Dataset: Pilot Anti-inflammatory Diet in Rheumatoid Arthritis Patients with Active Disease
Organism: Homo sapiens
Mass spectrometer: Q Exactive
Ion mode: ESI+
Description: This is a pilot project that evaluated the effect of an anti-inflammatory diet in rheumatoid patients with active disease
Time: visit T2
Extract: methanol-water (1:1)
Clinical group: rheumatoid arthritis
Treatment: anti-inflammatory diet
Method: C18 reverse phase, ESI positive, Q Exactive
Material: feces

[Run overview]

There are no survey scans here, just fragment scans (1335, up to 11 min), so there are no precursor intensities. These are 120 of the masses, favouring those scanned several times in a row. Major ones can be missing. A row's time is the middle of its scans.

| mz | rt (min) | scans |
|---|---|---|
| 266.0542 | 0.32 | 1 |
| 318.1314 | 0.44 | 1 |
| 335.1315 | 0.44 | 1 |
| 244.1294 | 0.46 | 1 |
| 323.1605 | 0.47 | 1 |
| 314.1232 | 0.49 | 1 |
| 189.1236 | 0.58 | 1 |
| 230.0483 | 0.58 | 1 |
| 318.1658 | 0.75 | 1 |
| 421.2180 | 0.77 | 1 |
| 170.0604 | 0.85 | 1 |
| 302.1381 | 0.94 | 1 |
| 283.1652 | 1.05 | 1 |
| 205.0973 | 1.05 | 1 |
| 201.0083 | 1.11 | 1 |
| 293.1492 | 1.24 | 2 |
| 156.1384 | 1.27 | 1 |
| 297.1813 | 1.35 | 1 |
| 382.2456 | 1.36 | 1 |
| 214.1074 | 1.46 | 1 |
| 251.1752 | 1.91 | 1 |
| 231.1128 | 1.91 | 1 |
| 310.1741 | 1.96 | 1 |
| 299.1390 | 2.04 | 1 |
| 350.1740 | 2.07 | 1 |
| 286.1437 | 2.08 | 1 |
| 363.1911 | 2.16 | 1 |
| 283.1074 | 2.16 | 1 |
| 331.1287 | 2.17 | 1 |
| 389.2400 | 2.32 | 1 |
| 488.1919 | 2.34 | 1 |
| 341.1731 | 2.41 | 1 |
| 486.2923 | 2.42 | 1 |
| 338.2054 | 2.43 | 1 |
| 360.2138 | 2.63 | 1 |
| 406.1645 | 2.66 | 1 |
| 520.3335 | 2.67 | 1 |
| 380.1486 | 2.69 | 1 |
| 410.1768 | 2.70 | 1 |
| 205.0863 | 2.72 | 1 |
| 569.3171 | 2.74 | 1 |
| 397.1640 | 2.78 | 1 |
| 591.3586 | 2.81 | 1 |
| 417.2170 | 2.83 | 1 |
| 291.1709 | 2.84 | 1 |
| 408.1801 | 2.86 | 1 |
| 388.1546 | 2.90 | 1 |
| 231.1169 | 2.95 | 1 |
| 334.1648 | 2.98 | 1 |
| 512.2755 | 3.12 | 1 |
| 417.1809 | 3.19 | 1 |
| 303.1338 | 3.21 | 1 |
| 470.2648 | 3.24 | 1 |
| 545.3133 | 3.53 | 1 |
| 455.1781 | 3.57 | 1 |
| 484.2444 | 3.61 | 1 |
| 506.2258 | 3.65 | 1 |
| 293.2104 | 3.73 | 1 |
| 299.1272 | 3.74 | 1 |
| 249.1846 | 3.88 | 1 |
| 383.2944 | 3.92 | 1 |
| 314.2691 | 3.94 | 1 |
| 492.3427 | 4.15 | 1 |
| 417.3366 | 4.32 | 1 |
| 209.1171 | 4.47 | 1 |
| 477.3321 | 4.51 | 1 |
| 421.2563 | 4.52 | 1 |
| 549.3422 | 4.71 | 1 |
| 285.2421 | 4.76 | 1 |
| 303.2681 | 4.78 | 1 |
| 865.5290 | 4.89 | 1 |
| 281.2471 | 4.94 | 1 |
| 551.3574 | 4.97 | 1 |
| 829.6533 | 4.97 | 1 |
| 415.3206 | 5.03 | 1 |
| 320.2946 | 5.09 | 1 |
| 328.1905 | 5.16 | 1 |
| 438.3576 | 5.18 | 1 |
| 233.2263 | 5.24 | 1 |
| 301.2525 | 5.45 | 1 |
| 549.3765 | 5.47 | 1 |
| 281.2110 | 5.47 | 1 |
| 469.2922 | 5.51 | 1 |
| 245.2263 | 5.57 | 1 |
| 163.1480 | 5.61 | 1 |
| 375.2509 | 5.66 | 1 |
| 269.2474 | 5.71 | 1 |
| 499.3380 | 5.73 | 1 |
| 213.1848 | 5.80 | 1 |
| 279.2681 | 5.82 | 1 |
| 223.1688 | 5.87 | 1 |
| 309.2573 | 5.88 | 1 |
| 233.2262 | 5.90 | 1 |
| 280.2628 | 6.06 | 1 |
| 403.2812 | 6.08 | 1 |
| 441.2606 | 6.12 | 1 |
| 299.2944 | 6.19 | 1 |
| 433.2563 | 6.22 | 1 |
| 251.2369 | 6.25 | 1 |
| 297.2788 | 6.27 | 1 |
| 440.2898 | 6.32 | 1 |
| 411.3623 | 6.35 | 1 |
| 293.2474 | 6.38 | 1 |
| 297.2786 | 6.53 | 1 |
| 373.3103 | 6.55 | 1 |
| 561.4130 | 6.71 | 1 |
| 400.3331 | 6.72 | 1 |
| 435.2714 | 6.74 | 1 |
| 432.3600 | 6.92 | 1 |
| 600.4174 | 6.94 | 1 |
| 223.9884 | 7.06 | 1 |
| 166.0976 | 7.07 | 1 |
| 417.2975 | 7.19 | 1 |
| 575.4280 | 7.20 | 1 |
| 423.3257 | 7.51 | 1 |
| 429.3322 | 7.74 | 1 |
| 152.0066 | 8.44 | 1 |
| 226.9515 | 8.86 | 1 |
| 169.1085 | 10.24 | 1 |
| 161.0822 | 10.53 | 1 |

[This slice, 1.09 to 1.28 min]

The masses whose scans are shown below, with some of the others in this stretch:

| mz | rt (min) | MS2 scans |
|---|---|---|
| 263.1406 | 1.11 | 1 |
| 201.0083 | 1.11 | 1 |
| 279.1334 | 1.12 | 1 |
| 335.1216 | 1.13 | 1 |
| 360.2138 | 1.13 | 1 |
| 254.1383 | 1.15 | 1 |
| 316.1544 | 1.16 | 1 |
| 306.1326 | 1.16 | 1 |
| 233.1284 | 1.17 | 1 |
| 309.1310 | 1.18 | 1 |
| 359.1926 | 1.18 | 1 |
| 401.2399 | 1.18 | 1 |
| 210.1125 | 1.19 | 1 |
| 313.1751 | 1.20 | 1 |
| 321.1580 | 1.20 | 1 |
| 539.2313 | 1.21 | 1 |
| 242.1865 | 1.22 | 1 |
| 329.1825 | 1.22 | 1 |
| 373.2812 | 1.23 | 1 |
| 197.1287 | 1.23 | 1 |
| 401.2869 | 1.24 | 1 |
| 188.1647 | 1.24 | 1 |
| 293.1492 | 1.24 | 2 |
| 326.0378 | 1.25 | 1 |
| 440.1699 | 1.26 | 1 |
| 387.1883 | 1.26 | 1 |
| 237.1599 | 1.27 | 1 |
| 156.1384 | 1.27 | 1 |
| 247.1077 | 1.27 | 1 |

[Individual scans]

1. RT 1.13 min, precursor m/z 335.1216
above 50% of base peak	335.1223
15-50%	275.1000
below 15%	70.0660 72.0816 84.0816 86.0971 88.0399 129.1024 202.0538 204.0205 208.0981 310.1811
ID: Tentative composition C14H20N2NaO6+. Another ion of the same compound would help confirm this.
Peaks:
m/z 70.0660 C4H8N+
m/z 72.0816 C4H10N+
m/z 84.0816 C5H10N+
m/z 86.0971 C5H12N+
m/z 88.0399 C3H6NO2+
m/z 129.1024 C6H13N2O+
m/z 208.0981 C11H14NO3+ (loss of C3H6NNaO3)
m/z 275.1000 C12H16N2NaO4+ (loss of C2H4O2)
m/z 335.1223 C14H20N2NaO6+ precursor

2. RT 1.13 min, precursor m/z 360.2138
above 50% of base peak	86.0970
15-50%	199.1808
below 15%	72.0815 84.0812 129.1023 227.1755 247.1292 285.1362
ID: Ion C16H30N3O6+, likely [M+H]+ of C16H29N3O6; structure open.
Chance of each structure for C16H29N3O6 [M+H]+:
Ile-Ile-Asp, CCC(C)C(N)C(=O)NC(C(=O)NC(CC(=O)O)C(=O)O)C(C)CC 0.11
Ile-Leu-Asp, CCC(C)C(N)C(=O)NC(CC(C)C)C(=O)NC(CC(=O)O)C(=O)O 0.09
Leu-Ile-Asp, CCC(C)C(NC(=O)C(N)CC(C)C)C(=O)NC(CC(=O)O)C(=O)O 0.08
Leu-Leu-Asp, CC(C)CC(N)C(=O)NC(CC(C)C)C(=O)NC(CC(=O)O)C(=O)O 0.06
none of these 0.66
Peaks:
m/z 72.0815 C4H10N+
m/z 84.0812 C5H10N+
m/z 86.0970 C5H12N+
m/z 129.1023 C6H13N2O+
m/z 199.1808 C11H23N2O+ (loss of C5H7NO5)
m/z 227.1755 C12H23N2O2+ (loss of C4H7NO4)
m/z 247.1292 C10H19N2O5+ (loss of C6H11NO)

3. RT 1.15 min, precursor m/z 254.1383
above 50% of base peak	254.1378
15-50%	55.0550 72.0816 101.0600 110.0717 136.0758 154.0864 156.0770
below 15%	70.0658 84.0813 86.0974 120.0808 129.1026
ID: Tentative composition C13H20NO4+. The call may need more than this one scan.
Peaks:
m/z 55.0550 C4H7+ (loss of C9H13NO4)
m/z 101.0600 C5H9O2+ (loss of C8H11NO2)
m/z 154.0864 C8H12NO2+ (loss of C5H8O2)
m/z 254.1378 C13H20NO4+ precursor

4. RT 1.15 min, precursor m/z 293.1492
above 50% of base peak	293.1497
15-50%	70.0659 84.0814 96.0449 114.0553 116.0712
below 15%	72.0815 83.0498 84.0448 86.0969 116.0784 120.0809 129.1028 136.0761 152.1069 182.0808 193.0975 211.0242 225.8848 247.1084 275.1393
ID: Tentative composition C15H21N2O4+.
Peaks:
m/z 70.0659 C4H8N+
m/z 72.0815 C4H10N+
m/z 83.0498 C5H7O+
m/z 84.0448 C4H6NO+
m/z 84.0814 C5H10N+
m/z 86.0969 C5H12N+
m/z 96.0449 C5H6NO+ (loss of C10H15NO3)
m/z 114.0553 C5H8NO2+ (loss of C10H13NO2)
m/z 116.0712 C5H10NO2+ (loss of C10H11NO2)
m/z 120.0809 C8H10N+ (loss of C7H11NO4)
m/z 129.1028 C6H13N2O+ (loss of C9H8O3)
m/z 136.0761 C8H10NO+ (loss of C7H11NO3)
m/z 152.1069 C9H14NO+ (loss of C6H7NO3)
m/z 182.0808 C9H12NO3+ (loss of C6H9NO)
m/z 193.0975 C10H13N2O2+ (loss of C5H8O2)
m/z 247.1084 C13H15N2O3+ (loss of C2H6O)
m/z 275.1393 C15H19N2O3+ (loss of H2O)
m/z 293.1497 C15H21N2O4+ precursor

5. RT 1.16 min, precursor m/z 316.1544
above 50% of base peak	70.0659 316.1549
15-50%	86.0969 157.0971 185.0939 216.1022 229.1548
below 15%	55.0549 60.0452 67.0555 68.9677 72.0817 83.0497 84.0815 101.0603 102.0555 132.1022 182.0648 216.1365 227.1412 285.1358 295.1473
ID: Fragments with one fitting formula: 132.1022 C6H14NO2+, 102.0555 C4H8NO2+, 101.0603 C5H9O2+, 86.0969 C5H12N+, 84.0815 C5H10N+, 83.0497 C5H7O+, 70.0659 C4H8N+, 55.0549 C4H7+. No formula scored well. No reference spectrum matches.

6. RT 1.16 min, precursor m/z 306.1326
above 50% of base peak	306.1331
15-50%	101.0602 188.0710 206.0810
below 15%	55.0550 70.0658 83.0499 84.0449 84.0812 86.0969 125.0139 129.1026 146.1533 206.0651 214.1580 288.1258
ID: Tentative composition C16H20NO5+.
Peaks:
m/z 55.0550 C4H7+
m/z 70.0658 C4H8N+
m/z 83.0499 C5H7O+
m/z 84.0449 C4H6NO+
m/z 84.0812 C5H10N+
m/z 86.0969 C5H12N+
m/z 101.0602 C5H9O2+
m/z 188.0710 C11H10NO2+ (loss of C5H10O3)
m/z 206.0810 C11H12NO3+ (loss of C5H8O2)
m/z 306.1331 C16H20NO5+ precursor

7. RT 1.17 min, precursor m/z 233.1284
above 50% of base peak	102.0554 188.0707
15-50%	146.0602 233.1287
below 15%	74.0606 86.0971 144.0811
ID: [M+H]+ of C13H16N2O2, probably 2-(dimethylamino)-3-(1H-indol-3-yl)propanoic acid, CN(C)C(Cc1c[nH]c2ccccc12)C(=O)O. Class: Indoles and derivatives.
Chance of each structure for C13H16N2O2 [M+H]+:
2-(dimethylamino)-3-(1H-indol-3-yl)propanoic acid, CN(C)C(Cc1c[nH]c2ccccc12)C(=O)O 0.70
none of these 0.30
Peaks:
m/z 74.0606 C3H8NO+ (loss of C10H9NO)
m/z 86.0971 C5H12N+ (loss of C8H5NO2)
m/z 102.0554 C4H8NO2+ (*C(C(=O)O)N(C)C)
m/z 144.0811 C10H10N+ (loss of C3H7NO2)
m/z 146.0602 C9H8NO+ (loss of C4H9NO)
m/z 188.0707 C11H10NO2+ (loss of C2H7N)
m/z 233.1287 C13H17N2O2+ precursor

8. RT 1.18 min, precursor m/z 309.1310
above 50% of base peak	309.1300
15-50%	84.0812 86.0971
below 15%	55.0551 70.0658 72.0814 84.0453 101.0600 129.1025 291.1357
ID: Fragments with one fitting formula: 129.1025 C6H13N2O+, 101.0600 C5H9O2+, 86.0971 C5H12N+, 84.0812 C5H10N+, 72.0814 C4H10N+, 70.0658 C4H8N+. Candidate ion formulas, none certain: C12H17N6O4+ 0.15. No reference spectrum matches.

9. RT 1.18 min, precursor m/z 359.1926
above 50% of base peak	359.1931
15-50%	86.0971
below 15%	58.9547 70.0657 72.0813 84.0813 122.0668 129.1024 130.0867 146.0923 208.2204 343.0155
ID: Tentative composition C15H27N4O6+.
Peaks:
m/z 70.0657 C4H8N+
m/z 72.0813 C4H10N+
m/z 84.0813 C5H10N+
m/z 86.0971 C5H12N+
m/z 129.1024 C6H13N2O+
m/z 130.0867 C6H12NO2+
m/z 146.0923 C5H12N3O2+
m/z 359.1931 C15H27N4O6+ precursor

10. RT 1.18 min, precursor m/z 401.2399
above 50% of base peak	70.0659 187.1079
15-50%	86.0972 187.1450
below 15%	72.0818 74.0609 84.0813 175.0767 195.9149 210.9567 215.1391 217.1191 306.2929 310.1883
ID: Ion C18H33N4O6+, likely [M+H]+ of C18H32N4O6; structure open. Class: Polypeptides.
Chance of each structure for C18H32N4O6 [M+H]+:
CCC(C)C(NC(=O)C(N)C(C)O)C(=O)N1CCCC1C(=O)NC(C)C(=O)O (in silico) 0.08
CC(C)CC(NC(=O)C(N)C(C)O)C(=O)N1CCCC1C(=O)NC(C)C(=O)O (in silico) 0.06
none of these 0.86
Peaks:
m/z 70.0659 C4H8N+
m/z 72.0818 C4H10N+
m/z 74.0609 C3H8NO+
m/z 84.0813 C5H10N+
m/z 86.0972 C5H12N+
m/z 175.0767 C11H11O2+
m/z 187.1079 C8H15N2O3+
m/z 187.1450 C9H19N2O2+
m/z 215.1391 C10H19N2O3+ (loss of C8H14N2O3)
m/z 217.1191 C9H17N2O4+ (loss of C9H16N2O2)
m/z 310.1883 C16H26N2O4+•

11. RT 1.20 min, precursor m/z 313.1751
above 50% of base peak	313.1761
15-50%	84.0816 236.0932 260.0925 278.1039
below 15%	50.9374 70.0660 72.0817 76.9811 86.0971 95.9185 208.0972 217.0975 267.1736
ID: Tentative composition C15H25N2O5+. Another ion of the same compound would help confirm this.
Peaks:
m/z 70.0660 C4H8N+
m/z 72.0817 C4H10N+
m/z 84.0816 C5H10N+
m/z 86.0971 C5H12N+
m/z 208.0972 C11H14NO3+ (loss of C4H11NO2)
m/z 217.0975 C12H13N2O2+
m/z 236.0932 C12H14NO4+
m/z 313.1761 C15H25N2O5+ precursor

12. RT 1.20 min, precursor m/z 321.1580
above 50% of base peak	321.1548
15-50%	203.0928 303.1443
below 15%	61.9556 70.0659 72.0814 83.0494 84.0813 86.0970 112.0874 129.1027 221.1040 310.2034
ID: Fragments with one fitting formula: 129.1027 C6H13N2O+, 112.0874 C5H10N3+, 86.0970 C5H12N+, 84.0813 C5H10N+, 83.0494 C5H7O+, 72.0814 C4H10N+, 70.0659 C4H8N+. No formula scored well. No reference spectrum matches.

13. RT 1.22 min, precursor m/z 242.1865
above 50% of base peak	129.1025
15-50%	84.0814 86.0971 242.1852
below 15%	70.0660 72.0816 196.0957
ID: Composition C12H24N3O2+; not identified further. Class: Carboxylic acids and derivatives.
Chance of each structure:
isoleucyl-lysine, CCC(C)C(N)C(=O)NC(CCCCN)C(=O)O as [M+H-H2O]+ 0.09
3-(4-aminobutyl)-6-(2-methylpropyl)piperazine-2,5-dione, CC(C)CC1NC(=O)C(CCCCN)NC1=O as [M+H]+ 0.08
none of these 0.83
Peaks:
m/z 70.0660 C4H8N+ (loss of C8H16N2O2)
m/z 72.0816 C4H10N+ (loss of C8H14N2O2)
m/z 84.0814 C5H10N+ (loss of C7H14N2O2)
m/z 86.0971 C5H12N+ (loss of C7H12N2O2)
m/z 129.1025 C6H13N2O+ (loss of C6H11NO)
m/z 242.1852 C12H24N3O2+ precursor

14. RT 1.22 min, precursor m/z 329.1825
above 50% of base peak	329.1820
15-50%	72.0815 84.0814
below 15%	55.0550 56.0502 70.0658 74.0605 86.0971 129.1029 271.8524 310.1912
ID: Tentative composition C14H25N4O5+.
Peaks:
m/z 55.0550 C4H7+
m/z 56.0502 C3H6N+
m/z 70.0658 C4H8N+
m/z 72.0815 C4H10N+
m/z 74.0605 C3H8NO+
m/z 84.0814 C5H10N+
m/z 86.0971 C5H12N+
m/z 129.1029 C6H13N2O+
m/z 329.1820 C14H25N4O5+ precursor

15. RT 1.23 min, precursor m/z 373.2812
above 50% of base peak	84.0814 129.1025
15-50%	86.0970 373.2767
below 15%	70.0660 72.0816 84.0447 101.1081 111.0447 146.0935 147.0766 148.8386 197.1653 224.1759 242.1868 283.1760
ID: Tentatively Leu-Lys-Leu, CC(C)CC(N)C(=O)NC(CCCCN)C(=O)NC(CC(C)C)C(=O)O or a related isomer (C18H36N4O4, [M+H]+). Class: Polypeptides.
Peaks:
m/z 70.0660 C4H8N+
m/z 72.0816 C4H10N+
m/z 84.0447 C4H6NO+
m/z 84.0814 C5H10N+
m/z 86.0970 C5H12N+
m/z 101.1081 C5H13N2+
m/z 111.0447 C6H7O2+
m/z 129.1025 C6H13N2O+
m/z 146.0935 C5H12N3O2+
m/z 147.0766 C5H11N2O3+
m/z 197.1653 C11H21N2O+ (loss of C7H16N2O3)
m/z 224.1759 C12H22N3O+ (loss of C6H15NO3)
m/z 242.1868 C12H24N3O2+ (loss of C6H13NO2)

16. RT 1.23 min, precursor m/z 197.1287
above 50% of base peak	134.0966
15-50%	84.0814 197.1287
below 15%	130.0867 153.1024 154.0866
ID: [M+H]+ of C10H16N2O2, probably alpha-Amino-1H-pyrrole-1-hexanoic acid, NC(CCCCn1cccc1)C(=O)O. Class: Carboxylic acids and derivatives.
Chance of each structure for C10H16N2O2 [M+H]+:
alpha-Amino-1H-pyrrole-1-hexanoic acid, NC(CCCCn1cccc1)C(=O)O 0.70
none of these 0.30
Peaks:
m/z 84.0814 C5H10N+ (loss of C5H7NO2)
m/z 130.0867 C6H12NO2+ (*CCCCC(N)C(=O)O)
m/z 134.0966 C9H12N+ (loss of CH5NO2)
m/z 153.1024 C8H13N2O+ (loss of C2H4O)
m/z 154.0866 C8H12NO2+ (loss of C2H5N)
m/z 197.1287 C10H17N2O2+ precursor

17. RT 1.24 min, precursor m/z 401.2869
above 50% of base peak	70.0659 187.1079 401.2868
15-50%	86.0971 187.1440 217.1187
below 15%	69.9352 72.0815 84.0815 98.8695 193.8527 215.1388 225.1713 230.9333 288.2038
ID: Ion C18H37N6O4+, likely [M+H]+ of C18H36N6O4; structure open. Class: Polypeptides.
Peaks:
m/z 70.0659 C4H8N+
m/z 72.0815 C4H10N+
m/z 84.0815 C5H10N+
m/z 86.0971 C5H12N+
m/z 187.1079 C8H15N2O3+
m/z 187.1440 C9H19N2O2+
m/z 215.1388 C10H19N2O3+ (loss of C8H18N4O)
m/z 217.1187 C9H17N2O4+ (loss of C9H20N4)
m/z 225.1713 C11H21N4O+ (loss of C7H16N2O3)
m/z 288.2038 C12H26N5O3+ (loss of C6H11NO)
m/z 401.2868 C18H37N6O4+ precursor

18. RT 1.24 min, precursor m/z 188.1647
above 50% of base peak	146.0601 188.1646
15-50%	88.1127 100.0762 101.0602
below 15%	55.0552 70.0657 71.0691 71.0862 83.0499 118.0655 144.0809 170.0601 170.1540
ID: Ion C10H22NO2+, likely [M+H]+ of C10H21NO2; structure open.
Peaks:
m/z 55.0552 C4H7+ (loss of C6H15NO2)
m/z 70.0657 C4H8N+ (loss of C6H14O2)
m/z 71.0862 C5H11+ (loss of C5H11NO2)
m/z 83.0499 C5H7O+
m/z 88.1127 C5H14N+ (loss of C5H8O2)
m/z 100.0762 C5H10NO+ (loss of C5H12O)
m/z 101.0602 C5H9O2+ (loss of C5H13N)
m/z 170.1540 C10H20NO+ (loss of H2O)
m/z 188.1646 C10H22NO2+ precursor

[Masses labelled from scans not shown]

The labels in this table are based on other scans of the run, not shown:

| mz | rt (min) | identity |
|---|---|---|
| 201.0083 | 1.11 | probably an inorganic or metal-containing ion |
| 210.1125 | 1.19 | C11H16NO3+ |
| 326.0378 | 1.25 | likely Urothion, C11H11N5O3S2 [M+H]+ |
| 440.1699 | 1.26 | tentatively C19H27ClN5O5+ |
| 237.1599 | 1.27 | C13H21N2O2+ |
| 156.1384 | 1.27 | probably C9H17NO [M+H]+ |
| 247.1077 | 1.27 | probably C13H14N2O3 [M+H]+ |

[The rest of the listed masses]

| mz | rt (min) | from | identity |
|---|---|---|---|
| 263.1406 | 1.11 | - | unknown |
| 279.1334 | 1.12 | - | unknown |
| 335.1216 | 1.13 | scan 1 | tentatively C14H20N2NaO6+ |
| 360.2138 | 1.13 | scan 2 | probably C16H29N3O6 [M+H]+ |
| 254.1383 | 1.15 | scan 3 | tentatively C13H20NO4+ |
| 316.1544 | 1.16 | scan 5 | unknown |
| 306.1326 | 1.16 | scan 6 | tentatively C16H20NO5+ |
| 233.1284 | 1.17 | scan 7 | likely 2-(dimethylamino)-3-(1H-indol-3-yl)propanoic acid, C13H16N2O2 [M+H]+ |
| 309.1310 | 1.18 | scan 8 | unknown |
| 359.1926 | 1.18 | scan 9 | tentatively C15H27N4O6+ |
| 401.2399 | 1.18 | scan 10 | probably C18H32N4O6 [M+H]+ |
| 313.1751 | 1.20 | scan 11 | tentatively C15H25N2O5+ |
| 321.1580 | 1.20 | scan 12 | unknown |
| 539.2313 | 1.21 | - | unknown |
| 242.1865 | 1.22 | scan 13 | C12H24N3O2+ |
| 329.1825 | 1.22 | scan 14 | tentatively C14H25N4O5+ |
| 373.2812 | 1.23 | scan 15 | tentatively Leu-Lys-Leu or an isomer, C18H36N4O4 [M+H]+ |
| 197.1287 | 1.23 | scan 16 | likely alpha-Amino-1H-pyrrole-1-hexanoic acid, C10H16N2O2 [M+H]+ |
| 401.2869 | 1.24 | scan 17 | probably C18H36N6O4 [M+H]+ |
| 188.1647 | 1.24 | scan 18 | probably C10H21NO2 [M+H]+ |
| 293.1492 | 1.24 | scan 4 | tentatively C15H21N2O4+ |
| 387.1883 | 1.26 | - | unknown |